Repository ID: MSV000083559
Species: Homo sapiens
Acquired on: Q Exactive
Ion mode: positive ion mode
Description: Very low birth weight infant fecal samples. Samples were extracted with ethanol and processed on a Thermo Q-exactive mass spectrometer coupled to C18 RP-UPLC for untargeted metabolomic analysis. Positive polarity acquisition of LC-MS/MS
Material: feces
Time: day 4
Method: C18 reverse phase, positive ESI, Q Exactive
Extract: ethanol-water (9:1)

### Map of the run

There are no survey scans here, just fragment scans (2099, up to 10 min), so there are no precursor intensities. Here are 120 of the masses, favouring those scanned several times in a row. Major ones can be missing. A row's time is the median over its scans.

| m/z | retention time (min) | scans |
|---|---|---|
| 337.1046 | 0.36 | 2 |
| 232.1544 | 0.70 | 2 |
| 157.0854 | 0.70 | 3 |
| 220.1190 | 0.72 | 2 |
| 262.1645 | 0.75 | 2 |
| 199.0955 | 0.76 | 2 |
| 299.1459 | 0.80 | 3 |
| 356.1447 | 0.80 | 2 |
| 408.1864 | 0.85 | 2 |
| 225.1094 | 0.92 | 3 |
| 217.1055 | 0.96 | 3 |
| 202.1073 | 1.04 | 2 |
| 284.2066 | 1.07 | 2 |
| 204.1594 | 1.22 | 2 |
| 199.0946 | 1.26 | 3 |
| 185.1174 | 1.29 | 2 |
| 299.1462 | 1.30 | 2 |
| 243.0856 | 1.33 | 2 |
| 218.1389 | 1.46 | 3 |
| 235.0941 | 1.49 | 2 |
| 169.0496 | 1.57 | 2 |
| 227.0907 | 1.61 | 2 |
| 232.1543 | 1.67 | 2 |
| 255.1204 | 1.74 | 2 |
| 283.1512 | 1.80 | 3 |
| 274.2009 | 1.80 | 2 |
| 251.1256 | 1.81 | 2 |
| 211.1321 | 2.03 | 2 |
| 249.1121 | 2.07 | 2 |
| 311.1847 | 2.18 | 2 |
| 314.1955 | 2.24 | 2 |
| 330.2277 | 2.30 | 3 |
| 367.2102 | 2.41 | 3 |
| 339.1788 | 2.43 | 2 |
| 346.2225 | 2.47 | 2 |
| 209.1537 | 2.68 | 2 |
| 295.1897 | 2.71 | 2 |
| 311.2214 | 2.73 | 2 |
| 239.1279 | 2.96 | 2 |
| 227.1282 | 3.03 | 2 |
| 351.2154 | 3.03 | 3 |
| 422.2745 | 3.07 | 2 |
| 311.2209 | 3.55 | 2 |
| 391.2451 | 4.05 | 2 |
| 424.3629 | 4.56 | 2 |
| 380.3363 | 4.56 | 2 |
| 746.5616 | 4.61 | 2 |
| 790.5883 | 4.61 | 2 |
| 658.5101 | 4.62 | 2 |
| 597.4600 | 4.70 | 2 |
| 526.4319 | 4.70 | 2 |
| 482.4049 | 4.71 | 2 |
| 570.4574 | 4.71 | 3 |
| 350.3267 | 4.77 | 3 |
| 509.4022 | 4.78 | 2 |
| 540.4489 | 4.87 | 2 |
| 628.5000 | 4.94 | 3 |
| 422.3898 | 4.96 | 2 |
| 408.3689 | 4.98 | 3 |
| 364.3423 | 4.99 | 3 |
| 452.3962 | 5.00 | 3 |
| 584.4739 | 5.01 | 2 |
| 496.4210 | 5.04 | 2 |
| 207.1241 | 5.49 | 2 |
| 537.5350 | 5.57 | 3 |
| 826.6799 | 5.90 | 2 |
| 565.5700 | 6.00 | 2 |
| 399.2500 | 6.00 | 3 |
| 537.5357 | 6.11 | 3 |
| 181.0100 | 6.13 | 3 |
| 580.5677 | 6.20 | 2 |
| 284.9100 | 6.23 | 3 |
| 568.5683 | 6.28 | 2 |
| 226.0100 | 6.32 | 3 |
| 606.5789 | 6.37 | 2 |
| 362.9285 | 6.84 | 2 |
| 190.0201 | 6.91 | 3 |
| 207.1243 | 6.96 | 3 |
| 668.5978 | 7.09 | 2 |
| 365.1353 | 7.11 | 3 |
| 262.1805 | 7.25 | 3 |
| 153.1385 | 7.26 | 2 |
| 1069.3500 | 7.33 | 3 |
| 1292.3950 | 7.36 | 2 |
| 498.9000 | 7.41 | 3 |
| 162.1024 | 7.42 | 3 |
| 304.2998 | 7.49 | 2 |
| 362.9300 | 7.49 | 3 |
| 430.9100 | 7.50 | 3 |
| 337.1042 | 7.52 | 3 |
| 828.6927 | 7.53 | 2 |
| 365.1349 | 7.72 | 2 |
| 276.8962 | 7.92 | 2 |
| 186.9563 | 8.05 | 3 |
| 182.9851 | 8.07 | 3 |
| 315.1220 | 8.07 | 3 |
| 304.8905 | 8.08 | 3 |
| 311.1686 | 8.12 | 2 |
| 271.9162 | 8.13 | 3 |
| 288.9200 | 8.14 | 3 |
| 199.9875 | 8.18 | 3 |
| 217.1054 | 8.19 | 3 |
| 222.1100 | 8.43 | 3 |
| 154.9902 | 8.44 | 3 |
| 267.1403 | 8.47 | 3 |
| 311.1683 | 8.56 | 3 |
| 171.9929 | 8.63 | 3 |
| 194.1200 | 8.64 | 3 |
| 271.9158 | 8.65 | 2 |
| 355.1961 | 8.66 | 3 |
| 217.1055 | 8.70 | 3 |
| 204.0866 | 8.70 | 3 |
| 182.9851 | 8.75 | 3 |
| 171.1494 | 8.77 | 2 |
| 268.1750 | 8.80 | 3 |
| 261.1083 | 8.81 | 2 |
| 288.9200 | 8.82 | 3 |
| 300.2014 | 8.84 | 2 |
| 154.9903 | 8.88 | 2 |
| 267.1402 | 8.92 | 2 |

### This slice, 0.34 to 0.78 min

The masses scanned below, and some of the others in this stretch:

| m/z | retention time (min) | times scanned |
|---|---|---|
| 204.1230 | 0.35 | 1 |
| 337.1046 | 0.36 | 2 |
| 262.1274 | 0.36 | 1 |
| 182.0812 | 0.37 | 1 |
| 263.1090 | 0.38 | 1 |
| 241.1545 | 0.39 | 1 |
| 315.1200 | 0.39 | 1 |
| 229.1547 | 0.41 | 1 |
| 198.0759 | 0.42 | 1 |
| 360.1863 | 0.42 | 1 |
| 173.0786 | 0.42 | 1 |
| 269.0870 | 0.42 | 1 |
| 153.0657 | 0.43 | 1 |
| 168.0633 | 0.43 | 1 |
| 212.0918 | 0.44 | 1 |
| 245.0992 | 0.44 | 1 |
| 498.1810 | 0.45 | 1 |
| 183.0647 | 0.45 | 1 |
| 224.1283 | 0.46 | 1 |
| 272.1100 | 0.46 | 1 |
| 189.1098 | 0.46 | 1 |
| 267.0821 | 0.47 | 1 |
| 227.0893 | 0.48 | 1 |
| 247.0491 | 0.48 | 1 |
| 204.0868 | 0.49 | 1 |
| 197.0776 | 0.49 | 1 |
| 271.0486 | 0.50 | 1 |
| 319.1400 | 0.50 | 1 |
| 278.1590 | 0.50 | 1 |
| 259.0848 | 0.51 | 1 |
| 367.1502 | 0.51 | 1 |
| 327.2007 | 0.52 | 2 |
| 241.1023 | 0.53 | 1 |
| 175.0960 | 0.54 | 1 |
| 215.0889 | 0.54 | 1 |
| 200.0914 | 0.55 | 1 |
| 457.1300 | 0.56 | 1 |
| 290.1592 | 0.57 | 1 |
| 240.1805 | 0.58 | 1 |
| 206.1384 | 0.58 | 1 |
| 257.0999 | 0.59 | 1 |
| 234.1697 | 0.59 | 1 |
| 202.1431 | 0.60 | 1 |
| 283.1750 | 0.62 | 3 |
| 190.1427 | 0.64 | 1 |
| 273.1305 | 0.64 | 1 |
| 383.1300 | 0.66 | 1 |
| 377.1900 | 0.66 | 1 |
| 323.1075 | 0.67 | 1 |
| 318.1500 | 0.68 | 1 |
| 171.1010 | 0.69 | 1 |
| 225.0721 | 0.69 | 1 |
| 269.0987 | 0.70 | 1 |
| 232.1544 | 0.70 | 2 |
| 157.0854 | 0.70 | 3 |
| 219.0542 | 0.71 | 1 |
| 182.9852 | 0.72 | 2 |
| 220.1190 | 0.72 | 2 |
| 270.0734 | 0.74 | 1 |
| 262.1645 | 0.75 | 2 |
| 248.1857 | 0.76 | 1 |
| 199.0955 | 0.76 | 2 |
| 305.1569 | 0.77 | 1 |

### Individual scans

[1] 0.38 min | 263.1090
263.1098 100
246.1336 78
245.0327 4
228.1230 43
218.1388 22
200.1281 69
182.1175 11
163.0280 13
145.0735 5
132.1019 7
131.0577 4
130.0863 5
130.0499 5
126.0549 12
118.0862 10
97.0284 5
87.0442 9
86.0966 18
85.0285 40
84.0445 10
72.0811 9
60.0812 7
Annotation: Small ions: 87.0442 C4H7O2+, 85.0285 C4H5O2+, 60.0812 C3H10N+.

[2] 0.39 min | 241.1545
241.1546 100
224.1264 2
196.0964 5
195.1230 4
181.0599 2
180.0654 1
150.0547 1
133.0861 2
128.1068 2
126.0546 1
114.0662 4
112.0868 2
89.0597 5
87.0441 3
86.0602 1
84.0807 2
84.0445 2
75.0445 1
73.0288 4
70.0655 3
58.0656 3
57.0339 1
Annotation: Ion formula probably C12H21N2O3+. (p = 0.76).
Assigned peaks: 57.0339 = C3H5O+; 58.0656 = C3H8N+; 70.0655 = C4H8N+; 73.0288 = C3H5O2+; 75.0445 = C3H7O2+; 84.0445 = C4H6NO+; 84.0807 = C5H10N+; 86.0602 = C4H8NO+; 87.0441 = C4H7O2+; 126.0546 = C6H8NO2+; 128.1068 = C7H14NO+; 196.0964 = C10H14NO3+; 241.1546 = precursor

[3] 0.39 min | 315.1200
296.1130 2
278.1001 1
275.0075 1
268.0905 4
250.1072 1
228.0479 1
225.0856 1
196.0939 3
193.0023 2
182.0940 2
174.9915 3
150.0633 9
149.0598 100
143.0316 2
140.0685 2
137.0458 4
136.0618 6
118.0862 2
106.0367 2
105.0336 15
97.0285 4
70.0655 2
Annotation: [M+H]+ of C18H18O5; best candidate, uncertain: Diethylene glycol dibenzoate, O=C(OCCOCCOC(=O)c1ccccc1)c1ccccc1. A better scan would help confirm this. (p = 0.63).
Candidates for C18H18O5 [M+H]+, with the chance of each: Diethylene glycol dibenzoate, O=C(OCCOCCOC(=O)c1ccccc1)c1ccccc1 (63%); something else (37%)
Assigned peaks: 97.0285 = C5H5O2+; 105.0336 = C7H5O+; 149.0598 = C9H9O2+

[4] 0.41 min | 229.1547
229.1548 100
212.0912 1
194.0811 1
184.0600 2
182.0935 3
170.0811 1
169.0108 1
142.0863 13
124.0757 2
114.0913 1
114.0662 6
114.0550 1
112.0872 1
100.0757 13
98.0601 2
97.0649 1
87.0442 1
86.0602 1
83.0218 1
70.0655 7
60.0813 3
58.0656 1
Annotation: Likely formula C11H20N2O3 ([M+H]+, ion C11H21N2O3+). A better scan would help confirm this. (p = 0.77).
Assigned peaks: 58.0656 = C3H8N+; 60.0813 = C3H10N+; 70.0655 = C4H8N+; 86.0602 = C4H8NO+; 87.0442 = C4H7O2+; 97.0649 = C6H9O+; 98.0601 = C5H8NO+; 100.0757 = C5H10NO+; 114.0550 = C5H8NO2+; 114.0913 = C6H12NO+; 124.0757 = C7H10NO+; 142.0863 = C7H12NO2+; 170.0811 = C8H12NO3+; 182.0935 = C10H14O3+•; 229.1548 = precursor

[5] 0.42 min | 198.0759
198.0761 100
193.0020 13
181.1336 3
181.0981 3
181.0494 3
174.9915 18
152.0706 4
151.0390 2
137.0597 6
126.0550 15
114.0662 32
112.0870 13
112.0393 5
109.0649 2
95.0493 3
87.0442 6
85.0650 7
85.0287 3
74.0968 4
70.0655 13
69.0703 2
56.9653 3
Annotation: Likely formula C9H11NO4 ([M+H]+, ion C9H12NO4+).

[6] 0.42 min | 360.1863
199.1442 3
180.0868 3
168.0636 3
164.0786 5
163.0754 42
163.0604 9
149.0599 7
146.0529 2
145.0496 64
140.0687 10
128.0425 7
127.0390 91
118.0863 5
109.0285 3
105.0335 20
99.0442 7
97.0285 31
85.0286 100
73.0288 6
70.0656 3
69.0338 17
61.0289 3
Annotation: Likely formula C13H26O10 ([M+NH4]+, ion C13H30NO10+). A better scan would help confirm this. (p = 0.77).
Assigned peaks: 69.0338 = C4H5O+; 73.0288 = C3H5O2+; 85.0286 = C4H5O2+; 97.0285 = C5H5O2+; 99.0442 = C5H7O2+; 105.0335 = C7H5O+; 127.0390 = C6H7O3+; 145.0496 = C6H9O4+; 149.0599 = C9H9O2+; 163.0604 = C6H11O5+; 163.0754 = C10H11O2+

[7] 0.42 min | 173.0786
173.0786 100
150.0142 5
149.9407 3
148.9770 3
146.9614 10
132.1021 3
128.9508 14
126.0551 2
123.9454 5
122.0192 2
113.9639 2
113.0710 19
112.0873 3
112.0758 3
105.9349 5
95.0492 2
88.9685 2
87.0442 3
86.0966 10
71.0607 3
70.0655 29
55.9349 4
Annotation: Small ions: 113.0710 C5H9N2O+, 71.0607 C3H7N2+, 70.0655 C4H8N+.

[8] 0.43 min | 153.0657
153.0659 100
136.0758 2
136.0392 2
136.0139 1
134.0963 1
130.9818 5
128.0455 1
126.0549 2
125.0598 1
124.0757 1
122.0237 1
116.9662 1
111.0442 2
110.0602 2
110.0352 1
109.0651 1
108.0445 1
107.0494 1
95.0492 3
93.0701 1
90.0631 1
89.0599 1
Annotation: Likely formula C7H8N2O2 ([M+H]+, ion C7H9N2O2+).

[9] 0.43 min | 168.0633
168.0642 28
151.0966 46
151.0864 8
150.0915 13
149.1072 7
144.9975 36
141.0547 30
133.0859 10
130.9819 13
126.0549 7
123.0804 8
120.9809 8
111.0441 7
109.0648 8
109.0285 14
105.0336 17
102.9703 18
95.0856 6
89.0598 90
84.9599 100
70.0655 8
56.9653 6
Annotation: Small ions: 89.0598 C4H9O2+, 70.0655 C4H8N+.

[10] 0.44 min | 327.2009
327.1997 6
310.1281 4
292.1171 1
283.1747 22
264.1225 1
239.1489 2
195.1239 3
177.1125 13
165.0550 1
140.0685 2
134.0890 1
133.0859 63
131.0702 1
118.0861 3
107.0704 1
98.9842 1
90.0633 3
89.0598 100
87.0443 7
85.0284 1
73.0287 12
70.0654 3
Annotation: [M+H]+ of C14H30O8; best candidate, uncertain: heptaethylene glycol, OCCOCCOCCOCCOCCOCCOCCO. (p = 0.58). Likely class: Organooxygen compounds.
Candidates for C14H30O8 [M+H]+, with the chance of each: heptaethylene glycol, OCCOCCOCCOCCOCCOCCOCCO (58%); something else (42%)
Assigned peaks: 73.0287 = C3H5O2+; 87.0443 = C4H7O2+; 89.0598 = C4H9O2+; 133.0859 = C6H13O3+; 177.1125 = C8H17O4+; 283.1747 = C12H27O7+; 327.1997 = precursor

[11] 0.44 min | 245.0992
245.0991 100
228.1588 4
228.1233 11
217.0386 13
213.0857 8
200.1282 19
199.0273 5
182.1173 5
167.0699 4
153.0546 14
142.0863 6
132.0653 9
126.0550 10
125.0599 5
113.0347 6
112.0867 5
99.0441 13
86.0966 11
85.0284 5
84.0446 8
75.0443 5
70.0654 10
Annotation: Small ions: 86.0966 C5H12N+, 84.0446 C4H6NO+, 75.0443 C3H7O2+, 70.0654 C4H8N+.

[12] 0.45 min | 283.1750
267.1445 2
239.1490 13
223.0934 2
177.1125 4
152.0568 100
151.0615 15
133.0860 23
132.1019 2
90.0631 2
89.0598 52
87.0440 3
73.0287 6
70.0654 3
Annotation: The ion is C12H27O7+. Possibly formed in the source.

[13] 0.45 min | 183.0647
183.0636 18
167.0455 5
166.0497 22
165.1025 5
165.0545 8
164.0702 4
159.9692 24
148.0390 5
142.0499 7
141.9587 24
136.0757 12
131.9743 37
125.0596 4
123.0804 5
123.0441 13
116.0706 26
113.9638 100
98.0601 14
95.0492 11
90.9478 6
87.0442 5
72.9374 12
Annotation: The ion is C9H11O4+. A better scan would help confirm this. Some main peaks are unassigned, so the spectrum may be mixed.

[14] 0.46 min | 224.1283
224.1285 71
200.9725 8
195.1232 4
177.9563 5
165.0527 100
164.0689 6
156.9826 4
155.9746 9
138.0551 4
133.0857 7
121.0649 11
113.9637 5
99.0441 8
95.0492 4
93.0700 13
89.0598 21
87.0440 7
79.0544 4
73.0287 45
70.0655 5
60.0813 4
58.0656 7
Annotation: The ion is C12H18NO3+.

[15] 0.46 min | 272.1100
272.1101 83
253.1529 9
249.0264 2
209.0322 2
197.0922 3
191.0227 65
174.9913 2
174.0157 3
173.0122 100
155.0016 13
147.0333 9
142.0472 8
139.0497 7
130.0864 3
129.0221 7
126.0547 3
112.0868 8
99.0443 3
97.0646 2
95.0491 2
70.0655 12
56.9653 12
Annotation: Ion formula probably C10H19NNaO6+. Another ion of the same compound would help confirm this. Some main peaks are unassigned, so the spectrum may be mixed.

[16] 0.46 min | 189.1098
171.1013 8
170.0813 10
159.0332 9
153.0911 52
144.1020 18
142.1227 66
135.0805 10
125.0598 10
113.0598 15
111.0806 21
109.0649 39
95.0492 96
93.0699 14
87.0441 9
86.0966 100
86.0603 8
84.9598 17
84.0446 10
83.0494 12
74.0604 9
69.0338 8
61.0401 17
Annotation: Small ions: 86.0966 C5H12N+.

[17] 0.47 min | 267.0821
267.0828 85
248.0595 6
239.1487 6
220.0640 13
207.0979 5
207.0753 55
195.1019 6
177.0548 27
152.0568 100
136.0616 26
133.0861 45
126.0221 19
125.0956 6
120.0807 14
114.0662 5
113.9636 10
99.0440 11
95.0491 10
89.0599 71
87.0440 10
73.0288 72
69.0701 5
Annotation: Small ions: 89.0599 C4H9O2+, 87.0440 C4H7O2+, 73.0288 C3H5O2+, 69.0701 C5H9+.

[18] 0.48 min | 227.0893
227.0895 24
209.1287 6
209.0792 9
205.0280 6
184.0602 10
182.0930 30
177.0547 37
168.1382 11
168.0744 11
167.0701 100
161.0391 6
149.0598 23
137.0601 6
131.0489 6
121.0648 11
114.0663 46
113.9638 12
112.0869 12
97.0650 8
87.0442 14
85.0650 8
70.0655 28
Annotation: Small ions: 87.0442 C4H7O2+, 70.0655 C4H8N+.

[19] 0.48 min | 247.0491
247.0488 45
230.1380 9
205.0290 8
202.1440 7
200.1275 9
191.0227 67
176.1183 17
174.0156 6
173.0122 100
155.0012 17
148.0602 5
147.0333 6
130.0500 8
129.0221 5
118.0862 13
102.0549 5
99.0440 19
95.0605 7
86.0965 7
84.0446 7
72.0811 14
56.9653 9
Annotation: Reads as metal adduct ion. (p = 0.51)

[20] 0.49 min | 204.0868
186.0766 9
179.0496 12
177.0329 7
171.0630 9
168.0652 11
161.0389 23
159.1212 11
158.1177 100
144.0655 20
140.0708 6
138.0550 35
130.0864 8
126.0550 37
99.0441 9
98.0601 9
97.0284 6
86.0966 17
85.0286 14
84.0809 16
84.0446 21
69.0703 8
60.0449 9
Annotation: Likely formula C8H13NO5 ([M+H]+, ion C8H14NO5+). (p = 0.75).
Assigned peaks: 60.0449 = C2H6NO+; 69.0703 = C5H9+; 84.0446 = C4H6NO+; 84.0809 = C5H10N+; 85.0286 = C4H5O2+; 86.0966 = C5H12N+; 97.0284 = C5H5O2+; 98.0601 = C5H8NO+; 99.0441 = C5H7O2+; 126.0550 = C6H8NO2+; 130.0864 = C6H12NO2+; 138.0550 = C7H8NO2+; 140.0708 = C7H10NO2+; 144.0655 = C6H10NO3+; 168.0652 = C8H10NO3+; 186.0766 = C8H12NO4+

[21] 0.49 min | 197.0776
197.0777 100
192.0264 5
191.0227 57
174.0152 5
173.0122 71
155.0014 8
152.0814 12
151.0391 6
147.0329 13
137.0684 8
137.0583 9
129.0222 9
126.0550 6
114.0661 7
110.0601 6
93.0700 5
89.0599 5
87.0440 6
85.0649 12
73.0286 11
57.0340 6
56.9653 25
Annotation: Ion formula probably C8H14NaO4+. A better scan would help confirm this.

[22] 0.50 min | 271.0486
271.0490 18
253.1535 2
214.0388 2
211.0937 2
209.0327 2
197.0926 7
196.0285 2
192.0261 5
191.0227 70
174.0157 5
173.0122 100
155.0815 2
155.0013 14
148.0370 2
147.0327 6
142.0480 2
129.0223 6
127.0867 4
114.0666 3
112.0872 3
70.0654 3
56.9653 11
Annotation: Reads as metal adduct ion. (p = 0.67)

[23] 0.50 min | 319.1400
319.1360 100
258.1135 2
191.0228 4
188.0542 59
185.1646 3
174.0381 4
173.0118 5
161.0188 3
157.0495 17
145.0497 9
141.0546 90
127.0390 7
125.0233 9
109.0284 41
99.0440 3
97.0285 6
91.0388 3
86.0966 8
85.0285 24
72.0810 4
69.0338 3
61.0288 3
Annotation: Small ions: 86.0966 C5H12N+, 85.0285 C4H5O2+. Formula candidates: C15H19N4O4+, score 0.34.

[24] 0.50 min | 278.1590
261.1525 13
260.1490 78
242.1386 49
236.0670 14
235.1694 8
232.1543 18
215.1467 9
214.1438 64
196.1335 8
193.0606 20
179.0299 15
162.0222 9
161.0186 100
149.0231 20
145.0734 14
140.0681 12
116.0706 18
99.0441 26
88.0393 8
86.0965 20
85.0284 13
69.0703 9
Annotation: Likely formula C12H23NO6 ([M+H]+, ion C12H24NO6+). A better scan would help confirm this. (p = 0.73).
Assigned peaks: 69.0703 = C5H9+; 85.0284 = C4H5O2+; 86.0965 = C5H12N+; 88.0393 = C3H6NO2+; 99.0441 = C5H7O2+; 116.0706 = C5H10NO2+; 149.0231 = C8H5O3+; 196.1335 = C11H18NO2+; 214.1438 = C11H20NO3+; 232.1543 = C11H22NO4+; 242.1386 = C12H20NO4+; 260.1490 = C12H22NO5+

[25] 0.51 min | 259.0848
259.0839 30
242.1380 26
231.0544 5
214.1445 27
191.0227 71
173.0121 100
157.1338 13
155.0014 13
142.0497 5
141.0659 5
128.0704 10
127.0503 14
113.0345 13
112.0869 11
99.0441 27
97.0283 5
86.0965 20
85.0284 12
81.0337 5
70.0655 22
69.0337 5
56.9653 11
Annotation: Precursor loses C5H8 to 191.0227. Small ions: 86.0965 C5H12N+, 85.0284 C4H5O2+, 70.0655 C4H8N+. Formula candidates: C9H15N4O3S+, score 0.34.

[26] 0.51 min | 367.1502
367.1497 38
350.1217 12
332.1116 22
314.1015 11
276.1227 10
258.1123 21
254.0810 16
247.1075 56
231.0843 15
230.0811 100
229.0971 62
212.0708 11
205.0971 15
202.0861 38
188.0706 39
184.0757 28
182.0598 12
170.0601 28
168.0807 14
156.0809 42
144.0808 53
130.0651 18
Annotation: [M+H]+ of C17H22N2O7; probably 1-beta-D-Glucopyranosyl-L-tryptophan, NC(Cc1cn(C2OC(CO)C(O)C(O)C2O)c2ccccc12)C(=O)O or a near isomer. (p = 0.75).
Assigned peaks: 130.0651 = C9H8N+; 144.0808 = C10H10N+; 156.0809 = C11H10N+; 168.0807 = C12H10N+; 170.0601 = C11H8NO+; 182.0598 = C12H8NO+; 184.0757 = C12H10NO+; 188.0706 = C11H10NO2+; 202.0861 = C12H12NO2+; 205.0971 = C11H13N2O2+; 229.0971 = C13H13N2O2+; 230.0811 = C13H12NO3+; 247.1075 = C13H15N2O3+; 254.0810 = C15H12NO3+; 258.1123 = C15H16NO3+; 276.1227 = C15H18NO4+; 314.1015 = C17H16NO5+; 332.1116 = C17H18NO6+; 350.1217 = C17H20NO7+; 367.1497 = precursor

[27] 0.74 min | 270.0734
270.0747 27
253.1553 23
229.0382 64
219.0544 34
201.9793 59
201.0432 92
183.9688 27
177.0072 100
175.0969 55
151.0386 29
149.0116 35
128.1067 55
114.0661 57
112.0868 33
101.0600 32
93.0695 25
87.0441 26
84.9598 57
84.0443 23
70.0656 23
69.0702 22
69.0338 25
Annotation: Small ions: 93.0695 C7H9+, 87.0441 C4H7O2+, 84.0443 C4H6NO+, 70.0656 C4H8N+, 69.0702 C5H9+.

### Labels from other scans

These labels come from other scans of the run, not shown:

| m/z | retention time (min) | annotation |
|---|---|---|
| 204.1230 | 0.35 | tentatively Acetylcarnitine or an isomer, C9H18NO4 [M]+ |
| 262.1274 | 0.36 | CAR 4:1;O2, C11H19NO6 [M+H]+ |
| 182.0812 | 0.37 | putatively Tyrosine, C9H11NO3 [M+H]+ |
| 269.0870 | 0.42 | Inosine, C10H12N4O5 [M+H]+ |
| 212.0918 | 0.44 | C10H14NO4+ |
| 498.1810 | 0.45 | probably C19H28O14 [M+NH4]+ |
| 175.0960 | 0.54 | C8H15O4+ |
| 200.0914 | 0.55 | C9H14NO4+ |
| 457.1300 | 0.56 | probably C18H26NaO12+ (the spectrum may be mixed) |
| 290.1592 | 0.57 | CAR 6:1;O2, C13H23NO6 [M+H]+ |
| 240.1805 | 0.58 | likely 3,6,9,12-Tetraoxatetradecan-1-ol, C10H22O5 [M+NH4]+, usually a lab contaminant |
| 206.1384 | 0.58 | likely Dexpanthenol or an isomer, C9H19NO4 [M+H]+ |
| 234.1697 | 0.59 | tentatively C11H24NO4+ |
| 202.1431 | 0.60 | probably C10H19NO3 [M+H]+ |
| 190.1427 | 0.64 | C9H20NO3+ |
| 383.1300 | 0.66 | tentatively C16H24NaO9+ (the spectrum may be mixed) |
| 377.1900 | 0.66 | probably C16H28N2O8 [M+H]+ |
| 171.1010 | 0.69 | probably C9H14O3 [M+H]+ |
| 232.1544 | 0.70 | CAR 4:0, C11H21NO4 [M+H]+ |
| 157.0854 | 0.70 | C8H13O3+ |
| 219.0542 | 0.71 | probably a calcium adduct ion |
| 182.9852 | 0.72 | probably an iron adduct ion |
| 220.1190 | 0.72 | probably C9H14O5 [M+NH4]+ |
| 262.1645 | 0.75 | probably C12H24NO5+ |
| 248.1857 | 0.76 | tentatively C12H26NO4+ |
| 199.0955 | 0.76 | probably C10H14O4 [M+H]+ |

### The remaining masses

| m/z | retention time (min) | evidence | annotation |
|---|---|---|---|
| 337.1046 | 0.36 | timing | probably [M+Na]+ of the molecule that gives 315.1200 (tentatively Diethylene glycol dibenzoate), usually a lab contaminant |
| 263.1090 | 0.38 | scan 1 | no label |
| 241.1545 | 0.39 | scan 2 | tentatively C12H21N2O3+ |
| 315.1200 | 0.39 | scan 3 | tentatively Diethylene glycol dibenzoate, C18H18O5 [M+H]+, usually a lab contaminant |
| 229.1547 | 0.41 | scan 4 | probably C11H20N2O3 [M+H]+ |
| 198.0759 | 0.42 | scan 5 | probably C9H11NO4 [M+H]+ |
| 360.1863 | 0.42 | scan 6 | probably C13H26O10 [M+NH4]+ |
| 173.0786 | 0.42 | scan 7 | no label |
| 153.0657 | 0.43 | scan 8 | probably C7H8N2O2 [M+H]+ |
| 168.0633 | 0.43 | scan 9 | no label |
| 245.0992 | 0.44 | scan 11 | no label |
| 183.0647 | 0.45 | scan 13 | probably C9H11O4+ (the spectrum may be mixed) |
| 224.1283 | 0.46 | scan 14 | probably C12H18NO3+ |
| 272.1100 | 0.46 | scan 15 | tentatively C10H19NNaO6+ (the spectrum may be mixed) |
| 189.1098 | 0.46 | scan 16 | no label |
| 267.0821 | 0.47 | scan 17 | no label |
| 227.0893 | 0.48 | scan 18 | no label |
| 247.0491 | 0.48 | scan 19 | probably a metal adduct ion |
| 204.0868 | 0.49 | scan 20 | probably C8H13NO5 [M+H]+ |
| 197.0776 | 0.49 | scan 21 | tentatively C8H14NaO4+ |
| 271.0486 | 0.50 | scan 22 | probably a metal adduct ion |
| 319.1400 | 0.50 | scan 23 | no label |
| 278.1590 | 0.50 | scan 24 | probably C12H23NO6 [M+H]+ |
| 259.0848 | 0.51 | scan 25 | no label |
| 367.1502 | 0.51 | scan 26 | likely 1-beta-D-Glucopyranosyl-L-tryptophan or an isomer, C17H22N2O7 [M+H]+ |
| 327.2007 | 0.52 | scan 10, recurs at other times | tentatively heptaethylene glycol, C14H30O8 [M+H]+, usually a lab contaminant (perhaps background, or a peak's tail) |
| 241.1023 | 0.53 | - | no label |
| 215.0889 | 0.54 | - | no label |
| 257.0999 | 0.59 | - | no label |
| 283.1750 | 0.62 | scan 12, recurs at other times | probably C12H27O7+ (perhaps background, or a peak's tail) |
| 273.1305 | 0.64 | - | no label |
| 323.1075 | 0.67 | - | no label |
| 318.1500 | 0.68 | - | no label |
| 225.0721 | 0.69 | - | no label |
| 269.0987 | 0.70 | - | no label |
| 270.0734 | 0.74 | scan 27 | no label |
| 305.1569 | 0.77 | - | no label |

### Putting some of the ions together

- At 0.39 min, 2 masses probably come from one molecule, tentatively Diethylene glycol dibenzoate (C18H18O5), usually a lab contaminant: 315.1200 [M+H]+ and 337.1046 [M+Na]+.